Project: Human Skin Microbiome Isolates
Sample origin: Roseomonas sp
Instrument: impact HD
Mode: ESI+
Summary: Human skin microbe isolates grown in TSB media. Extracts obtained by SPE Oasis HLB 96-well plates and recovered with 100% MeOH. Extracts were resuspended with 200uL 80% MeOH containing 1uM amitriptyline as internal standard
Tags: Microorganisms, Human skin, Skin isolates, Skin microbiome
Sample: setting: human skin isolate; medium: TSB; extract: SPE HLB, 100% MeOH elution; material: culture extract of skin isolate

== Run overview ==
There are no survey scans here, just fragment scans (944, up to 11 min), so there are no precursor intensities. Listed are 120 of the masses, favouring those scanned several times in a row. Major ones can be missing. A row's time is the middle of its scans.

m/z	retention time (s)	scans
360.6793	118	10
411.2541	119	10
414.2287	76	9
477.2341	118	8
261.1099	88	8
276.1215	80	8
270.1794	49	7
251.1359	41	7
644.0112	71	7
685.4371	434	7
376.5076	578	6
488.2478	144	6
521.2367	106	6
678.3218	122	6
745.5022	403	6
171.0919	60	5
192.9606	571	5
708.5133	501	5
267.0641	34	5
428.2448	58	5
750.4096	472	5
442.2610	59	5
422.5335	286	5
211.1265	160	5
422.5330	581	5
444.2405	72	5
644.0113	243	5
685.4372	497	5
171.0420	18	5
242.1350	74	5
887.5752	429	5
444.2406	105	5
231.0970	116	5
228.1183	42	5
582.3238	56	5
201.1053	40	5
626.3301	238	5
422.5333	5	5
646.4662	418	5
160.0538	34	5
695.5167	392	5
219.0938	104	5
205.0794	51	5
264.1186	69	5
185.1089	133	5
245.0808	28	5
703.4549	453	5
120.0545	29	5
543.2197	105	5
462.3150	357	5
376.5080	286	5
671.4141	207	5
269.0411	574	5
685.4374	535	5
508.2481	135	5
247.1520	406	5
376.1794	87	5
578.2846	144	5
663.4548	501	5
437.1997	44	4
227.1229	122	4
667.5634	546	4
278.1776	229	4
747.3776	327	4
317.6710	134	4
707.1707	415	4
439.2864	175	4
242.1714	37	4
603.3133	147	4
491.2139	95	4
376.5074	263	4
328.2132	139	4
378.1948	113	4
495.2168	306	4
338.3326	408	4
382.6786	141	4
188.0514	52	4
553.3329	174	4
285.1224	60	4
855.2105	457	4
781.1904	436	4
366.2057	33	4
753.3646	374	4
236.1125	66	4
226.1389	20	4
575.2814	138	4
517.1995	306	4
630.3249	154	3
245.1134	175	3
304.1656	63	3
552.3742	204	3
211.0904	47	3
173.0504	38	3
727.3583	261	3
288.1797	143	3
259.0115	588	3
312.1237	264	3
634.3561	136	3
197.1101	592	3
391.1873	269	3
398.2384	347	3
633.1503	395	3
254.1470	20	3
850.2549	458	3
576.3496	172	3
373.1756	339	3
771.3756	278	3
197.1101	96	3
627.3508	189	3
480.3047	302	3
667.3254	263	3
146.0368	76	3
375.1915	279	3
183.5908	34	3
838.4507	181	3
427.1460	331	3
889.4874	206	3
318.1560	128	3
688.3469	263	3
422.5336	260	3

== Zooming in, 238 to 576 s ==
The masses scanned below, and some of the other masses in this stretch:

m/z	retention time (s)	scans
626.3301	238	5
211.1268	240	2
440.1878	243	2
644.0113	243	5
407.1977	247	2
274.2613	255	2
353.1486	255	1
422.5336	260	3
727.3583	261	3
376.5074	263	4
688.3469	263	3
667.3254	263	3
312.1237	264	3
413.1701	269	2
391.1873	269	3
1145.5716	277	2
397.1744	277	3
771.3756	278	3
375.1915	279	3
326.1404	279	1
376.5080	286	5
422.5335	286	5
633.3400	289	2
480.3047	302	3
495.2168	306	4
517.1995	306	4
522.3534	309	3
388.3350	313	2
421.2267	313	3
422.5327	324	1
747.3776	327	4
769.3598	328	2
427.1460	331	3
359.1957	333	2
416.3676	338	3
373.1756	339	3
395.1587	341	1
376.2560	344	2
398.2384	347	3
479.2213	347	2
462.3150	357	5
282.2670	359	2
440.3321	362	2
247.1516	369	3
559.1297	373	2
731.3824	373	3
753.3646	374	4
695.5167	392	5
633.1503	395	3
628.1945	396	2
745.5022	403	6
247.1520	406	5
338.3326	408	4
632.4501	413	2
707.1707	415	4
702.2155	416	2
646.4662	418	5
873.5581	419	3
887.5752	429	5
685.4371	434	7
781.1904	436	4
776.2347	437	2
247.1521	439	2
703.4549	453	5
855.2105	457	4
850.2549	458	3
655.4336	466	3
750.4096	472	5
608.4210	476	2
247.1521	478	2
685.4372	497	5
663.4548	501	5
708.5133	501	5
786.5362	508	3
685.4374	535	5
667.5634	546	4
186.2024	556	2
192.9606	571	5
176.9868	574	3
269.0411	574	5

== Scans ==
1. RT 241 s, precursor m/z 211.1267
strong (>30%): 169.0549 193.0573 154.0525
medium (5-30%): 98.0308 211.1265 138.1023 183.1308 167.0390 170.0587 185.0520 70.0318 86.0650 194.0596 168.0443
Neutral losses: CO to 183.1308.

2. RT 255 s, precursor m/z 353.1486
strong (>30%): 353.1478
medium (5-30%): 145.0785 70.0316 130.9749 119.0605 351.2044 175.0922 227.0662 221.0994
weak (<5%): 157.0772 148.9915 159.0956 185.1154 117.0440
Ion formula probably C18H22N2NaO4+. A better scan would help confirm this.

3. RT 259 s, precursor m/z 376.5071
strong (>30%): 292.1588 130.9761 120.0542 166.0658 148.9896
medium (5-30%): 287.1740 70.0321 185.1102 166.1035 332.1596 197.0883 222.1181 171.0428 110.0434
Reads as inorganic or metal-containing ion. A better scan would help confirm this. (p = 0.78)

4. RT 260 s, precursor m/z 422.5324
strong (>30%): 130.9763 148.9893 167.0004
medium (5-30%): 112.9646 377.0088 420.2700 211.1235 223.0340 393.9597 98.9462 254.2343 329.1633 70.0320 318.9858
Reads as inorganic or metal-containing ion. (p = 0.80)

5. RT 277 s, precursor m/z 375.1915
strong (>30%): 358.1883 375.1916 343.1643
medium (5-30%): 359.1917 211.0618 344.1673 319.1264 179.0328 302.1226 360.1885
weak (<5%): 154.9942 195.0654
Ion formula probably C20H27N2O5+. This ion alone may not settle the call. (p = 0.55).
Peak assignments:
m/z 375.1916 C20H27N2O5+ precursor
m/z 358.1883 C20H26N2O4+•
m/z 343.1643 C19H23N2O4+
m/z 211.0618 C13H9NO2+•
m/z 195.0654 C10H11O4+

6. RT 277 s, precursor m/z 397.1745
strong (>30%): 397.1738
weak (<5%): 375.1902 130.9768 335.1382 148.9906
Ion formula probably C20H26N2NaO5+. A better scan would help confirm this.

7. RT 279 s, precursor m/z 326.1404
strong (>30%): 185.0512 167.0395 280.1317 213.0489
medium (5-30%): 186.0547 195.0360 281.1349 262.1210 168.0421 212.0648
Ion formula probably C19H20NO4+. Much of the strong signal is not assigned to this ion.

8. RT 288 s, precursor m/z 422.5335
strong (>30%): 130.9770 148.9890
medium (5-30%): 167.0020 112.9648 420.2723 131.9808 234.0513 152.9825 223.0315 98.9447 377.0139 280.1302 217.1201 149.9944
Reads as inorganic or metal-containing ion. (p = 0.80)

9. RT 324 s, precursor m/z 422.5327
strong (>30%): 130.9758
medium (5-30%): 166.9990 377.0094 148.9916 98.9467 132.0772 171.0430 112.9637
Reads as inorganic or metal-containing ion. (p = 0.80)

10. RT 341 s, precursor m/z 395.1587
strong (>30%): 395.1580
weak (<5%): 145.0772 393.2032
Ion formula probably C20H24N2NaO5+. A better scan would help confirm this.

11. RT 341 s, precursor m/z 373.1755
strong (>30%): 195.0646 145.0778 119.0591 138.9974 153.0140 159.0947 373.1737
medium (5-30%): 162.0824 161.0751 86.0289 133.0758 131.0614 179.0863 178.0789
Ion formula probably C20H25N2O5+. This ion alone may not settle the call. Much of the strong signal is not assigned to this ion.

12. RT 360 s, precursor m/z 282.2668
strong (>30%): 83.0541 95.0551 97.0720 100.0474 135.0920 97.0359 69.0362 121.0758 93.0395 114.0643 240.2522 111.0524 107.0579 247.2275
Unassigned.

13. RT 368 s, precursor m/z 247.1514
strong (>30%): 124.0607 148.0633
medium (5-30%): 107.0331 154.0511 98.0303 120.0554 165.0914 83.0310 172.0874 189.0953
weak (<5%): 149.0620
Not annotated.

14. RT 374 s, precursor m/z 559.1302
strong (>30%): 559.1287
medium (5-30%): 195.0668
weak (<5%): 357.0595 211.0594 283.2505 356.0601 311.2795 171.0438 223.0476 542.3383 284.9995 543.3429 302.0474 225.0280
Ion formula probably C26H25ClN6NaO3S+. A better scan would help confirm this. (p = 0.69).
Ranked candidates for C26H25ClN6O3S [M+Na]+:
N#CCCN(C1CCCC1)S(=O)(=O)c1ccc(Nc2ncc3c(n2)-c2ccc(Cl)cc2NC(=O)C3)cc1 (8%)
[C-]#[N+]CCN(C1CCCC1)S(=O)(=O)c1ccc(Nc2ncc3c(n2)-c2ccc(Cl)cc2NC(=O)C3)cc1 (3%)
other (89%)

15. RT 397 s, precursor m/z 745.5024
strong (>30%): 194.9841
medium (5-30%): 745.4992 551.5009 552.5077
Ion formula probably C38H75NaO10P+.
Peak assignments:
m/z 745.4992 C38H75NaO10P+ precursor
m/z 551.5009 C33H68NaO4+

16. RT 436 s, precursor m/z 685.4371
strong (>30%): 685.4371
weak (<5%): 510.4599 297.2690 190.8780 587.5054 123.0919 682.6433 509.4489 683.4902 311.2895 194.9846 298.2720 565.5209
Ion formula probably C37H67O7P2+. A better scan would help confirm this.

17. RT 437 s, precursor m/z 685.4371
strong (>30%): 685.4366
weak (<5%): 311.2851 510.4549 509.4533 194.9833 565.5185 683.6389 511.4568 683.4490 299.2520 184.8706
Ion formula probably C37H67O7P2+. A better scan would help confirm this.

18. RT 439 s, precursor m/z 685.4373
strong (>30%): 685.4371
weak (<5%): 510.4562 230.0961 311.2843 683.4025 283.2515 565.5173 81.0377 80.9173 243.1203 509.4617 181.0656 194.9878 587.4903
Ion formula probably C37H67O7P2+. A better scan would help confirm this.

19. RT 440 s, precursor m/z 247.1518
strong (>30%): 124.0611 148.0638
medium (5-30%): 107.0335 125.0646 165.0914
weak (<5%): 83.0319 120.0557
By mass alone: 107.0335 C3H7O4+.

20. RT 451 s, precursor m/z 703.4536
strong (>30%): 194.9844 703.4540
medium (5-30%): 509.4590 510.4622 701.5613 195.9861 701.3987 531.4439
Ion formula probably C35H69NaO10P+.

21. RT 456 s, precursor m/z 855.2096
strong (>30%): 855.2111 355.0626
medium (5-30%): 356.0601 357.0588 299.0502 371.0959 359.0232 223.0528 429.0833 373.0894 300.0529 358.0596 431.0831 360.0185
Ion formula probably C42H40NaO18+. A better scan would help confirm this. (p = 0.81).
Peak assignments:
m/z 855.2111 C42H40NaO18+ precursor
m/z 373.0894 C17H18NaO8+
m/z 371.0959 C14H20NaO10+
m/z 359.0232 C11H12NaO12+
m/z 357.0588 C16H14NaO8+
m/z 355.0626 C13H16NaO10+

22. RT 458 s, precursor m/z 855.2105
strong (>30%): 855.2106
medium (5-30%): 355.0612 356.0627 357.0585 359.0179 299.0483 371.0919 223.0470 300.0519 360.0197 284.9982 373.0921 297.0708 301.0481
Ion formula probably C42H40NaO18+. A better scan would help confirm this. (p = 0.73).
Peak assignments:
m/z 855.2106 C42H40NaO18+ precursor
m/z 373.0921 C19H17O8+
m/z 371.0919 C23H15O5+
m/z 357.0585 C16H14NaO8+
m/z 301.0481 C17H10NaO4+

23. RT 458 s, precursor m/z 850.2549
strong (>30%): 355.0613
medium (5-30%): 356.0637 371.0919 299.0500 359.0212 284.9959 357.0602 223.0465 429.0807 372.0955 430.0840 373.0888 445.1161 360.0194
Ion formula probably C42H44NO18+. This ion alone may not settle the call. (p = 0.71).
Peak assignments:
m/z 445.1161 C25H19NO7+•
m/z 429.0807 C21H17O10+
m/z 371.0919 C23H15O5+
m/z 360.0194 C12H10NO12+
m/z 357.0602 C18H13O8+
m/z 284.9959 C6H7NO12+•

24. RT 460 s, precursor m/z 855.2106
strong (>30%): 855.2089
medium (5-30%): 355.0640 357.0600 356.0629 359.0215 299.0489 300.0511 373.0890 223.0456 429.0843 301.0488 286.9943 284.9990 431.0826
Ion formula probably C42H40NaO18+. A better scan would help confirm this. (p = 0.73).
Peak assignments:
m/z 855.2089 C42H40NaO18+ precursor
m/z 429.0843 C12H22NaO15+
m/z 373.0890 C17H18NaO8+
m/z 359.0215 C11H12NaO12+
m/z 357.0600 C18H13O8+
m/z 355.0640 C13H16NaO10+
m/z 223.0456 C7H11O8+

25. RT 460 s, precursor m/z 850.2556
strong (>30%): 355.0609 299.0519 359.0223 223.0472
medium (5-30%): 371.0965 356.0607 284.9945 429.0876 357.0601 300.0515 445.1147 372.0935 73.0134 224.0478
Ion formula probably C42H44NO18+. This ion alone may not settle the call. (p = 0.77).
Peak assignments:
m/z 445.1147 C25H19NO7+•
m/z 429.0876 C14H21O15+
m/z 371.0965 C16H19O10+
m/z 357.0601 C18H13O8+
m/z 356.0607 C14H14NO10+
m/z 223.0472 C10H9NO5+•

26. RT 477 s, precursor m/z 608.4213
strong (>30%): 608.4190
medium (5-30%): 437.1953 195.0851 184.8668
Ion formula probably C31H64NO6P2+. A better scan would help confirm this.

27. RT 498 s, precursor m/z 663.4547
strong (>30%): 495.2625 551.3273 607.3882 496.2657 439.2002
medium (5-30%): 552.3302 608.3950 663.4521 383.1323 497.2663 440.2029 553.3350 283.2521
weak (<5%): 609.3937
Composition C42H64O4P+; not identified further. A better scan would help confirm this.

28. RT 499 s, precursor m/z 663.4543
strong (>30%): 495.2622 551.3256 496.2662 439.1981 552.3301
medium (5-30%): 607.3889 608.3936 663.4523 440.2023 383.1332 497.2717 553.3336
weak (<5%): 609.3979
Composition C42H64O4P+; not identified further. A better scan would help confirm this.

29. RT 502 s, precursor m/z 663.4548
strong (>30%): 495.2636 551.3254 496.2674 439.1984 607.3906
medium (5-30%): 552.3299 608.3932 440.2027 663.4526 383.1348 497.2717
Composition C42H64O4P+; not identified further. A better scan would help confirm this.

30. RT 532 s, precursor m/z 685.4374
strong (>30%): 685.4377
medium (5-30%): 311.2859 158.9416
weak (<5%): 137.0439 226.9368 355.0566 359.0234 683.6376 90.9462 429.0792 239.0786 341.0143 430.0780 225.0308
Ion formula probably C42H63NaO4P+. This ion alone may not settle the call.

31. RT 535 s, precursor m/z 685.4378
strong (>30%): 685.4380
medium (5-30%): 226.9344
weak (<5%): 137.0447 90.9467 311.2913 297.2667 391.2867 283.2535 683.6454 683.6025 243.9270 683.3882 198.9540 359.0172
Ion formula probably C42H63NaO4P+. This ion alone may not settle the call.

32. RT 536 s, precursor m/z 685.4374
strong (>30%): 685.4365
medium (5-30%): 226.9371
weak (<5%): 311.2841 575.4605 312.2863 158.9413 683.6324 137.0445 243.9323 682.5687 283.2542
Ion formula probably C42H63NaO4P+. This ion alone may not settle the call.

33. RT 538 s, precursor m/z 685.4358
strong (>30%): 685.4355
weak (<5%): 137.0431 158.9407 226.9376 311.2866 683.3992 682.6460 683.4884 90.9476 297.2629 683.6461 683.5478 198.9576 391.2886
Ion formula probably C42H63NaO4P+. This ion alone may not settle the call.

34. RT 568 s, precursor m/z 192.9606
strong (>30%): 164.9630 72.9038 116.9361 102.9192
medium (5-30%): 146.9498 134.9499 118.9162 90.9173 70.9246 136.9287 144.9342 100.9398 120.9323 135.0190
Reads as inorganic or metal-containing ion. (p = 0.80)

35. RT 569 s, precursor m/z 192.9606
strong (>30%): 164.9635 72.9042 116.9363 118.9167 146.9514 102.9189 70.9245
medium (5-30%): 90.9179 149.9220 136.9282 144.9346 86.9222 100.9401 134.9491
Reads as inorganic or metal-containing ion. (p = 0.80)

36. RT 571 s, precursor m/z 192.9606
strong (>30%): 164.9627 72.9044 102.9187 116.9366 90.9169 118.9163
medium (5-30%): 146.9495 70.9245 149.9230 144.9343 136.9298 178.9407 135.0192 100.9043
Reads as inorganic or metal-containing ion. (p = 0.80)

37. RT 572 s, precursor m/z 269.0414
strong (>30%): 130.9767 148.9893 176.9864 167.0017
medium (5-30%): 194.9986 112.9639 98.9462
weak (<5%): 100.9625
Reads as inorganic or metal-containing ion. (p = 0.80)

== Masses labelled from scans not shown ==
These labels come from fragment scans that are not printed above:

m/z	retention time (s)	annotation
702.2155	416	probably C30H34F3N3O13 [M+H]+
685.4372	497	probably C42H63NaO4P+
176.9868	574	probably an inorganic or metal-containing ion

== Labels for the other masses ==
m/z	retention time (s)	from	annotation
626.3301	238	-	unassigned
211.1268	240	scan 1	unassigned
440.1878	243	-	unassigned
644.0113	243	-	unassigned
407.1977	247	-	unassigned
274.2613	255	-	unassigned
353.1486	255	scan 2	tentatively C18H22N2NaO4+
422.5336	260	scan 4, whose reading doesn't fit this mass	unassigned
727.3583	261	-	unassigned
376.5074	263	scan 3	probably an inorganic or metal-containing ion
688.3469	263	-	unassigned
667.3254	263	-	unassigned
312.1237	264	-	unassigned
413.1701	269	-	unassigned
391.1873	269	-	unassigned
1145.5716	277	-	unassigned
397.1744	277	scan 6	tentatively C20H26N2NaO5+
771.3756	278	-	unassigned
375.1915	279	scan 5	tentatively C20H27N2O5+
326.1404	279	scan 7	tentatively C19H20NO4+ (the spectrum may be mixed)
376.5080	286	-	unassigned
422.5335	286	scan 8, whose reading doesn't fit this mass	unassigned
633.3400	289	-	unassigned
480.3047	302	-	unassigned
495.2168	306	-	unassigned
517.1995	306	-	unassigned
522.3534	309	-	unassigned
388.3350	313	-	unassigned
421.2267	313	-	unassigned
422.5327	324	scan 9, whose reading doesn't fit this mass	unassigned
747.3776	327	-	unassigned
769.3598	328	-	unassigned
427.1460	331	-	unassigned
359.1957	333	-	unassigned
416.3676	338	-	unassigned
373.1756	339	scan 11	tentatively C20H25N2O5+ (the spectrum may be mixed)
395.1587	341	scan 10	tentatively C20H24N2NaO5+
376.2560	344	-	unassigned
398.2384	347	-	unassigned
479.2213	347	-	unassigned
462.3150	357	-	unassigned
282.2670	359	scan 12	unassigned
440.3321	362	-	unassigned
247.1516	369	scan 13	unassigned
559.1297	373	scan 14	tentatively C26H25ClN6NaO3S+
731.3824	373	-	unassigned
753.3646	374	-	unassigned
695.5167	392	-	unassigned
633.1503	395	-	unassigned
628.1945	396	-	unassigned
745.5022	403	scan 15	tentatively C38H75NaO10P+
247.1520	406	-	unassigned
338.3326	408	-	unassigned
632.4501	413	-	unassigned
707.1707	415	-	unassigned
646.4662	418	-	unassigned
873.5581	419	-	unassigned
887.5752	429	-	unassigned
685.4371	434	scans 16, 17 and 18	tentatively C37H67O7P2+
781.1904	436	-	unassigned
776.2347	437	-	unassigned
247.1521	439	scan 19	unassigned
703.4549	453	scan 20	tentatively C35H69NaO10P+
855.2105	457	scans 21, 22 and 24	tentatively C42H40NaO18+
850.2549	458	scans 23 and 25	tentatively C42H44NO18+
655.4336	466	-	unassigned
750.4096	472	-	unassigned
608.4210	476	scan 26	tentatively C31H64NO6P2+
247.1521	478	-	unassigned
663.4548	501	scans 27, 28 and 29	probably C42H64O4P+
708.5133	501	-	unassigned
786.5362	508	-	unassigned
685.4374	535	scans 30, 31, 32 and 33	tentatively C42H63NaO4P+
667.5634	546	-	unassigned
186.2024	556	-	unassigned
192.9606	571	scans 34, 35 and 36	probably an inorganic or metal-containing ion
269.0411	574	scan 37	probably an inorganic or metal-containing ion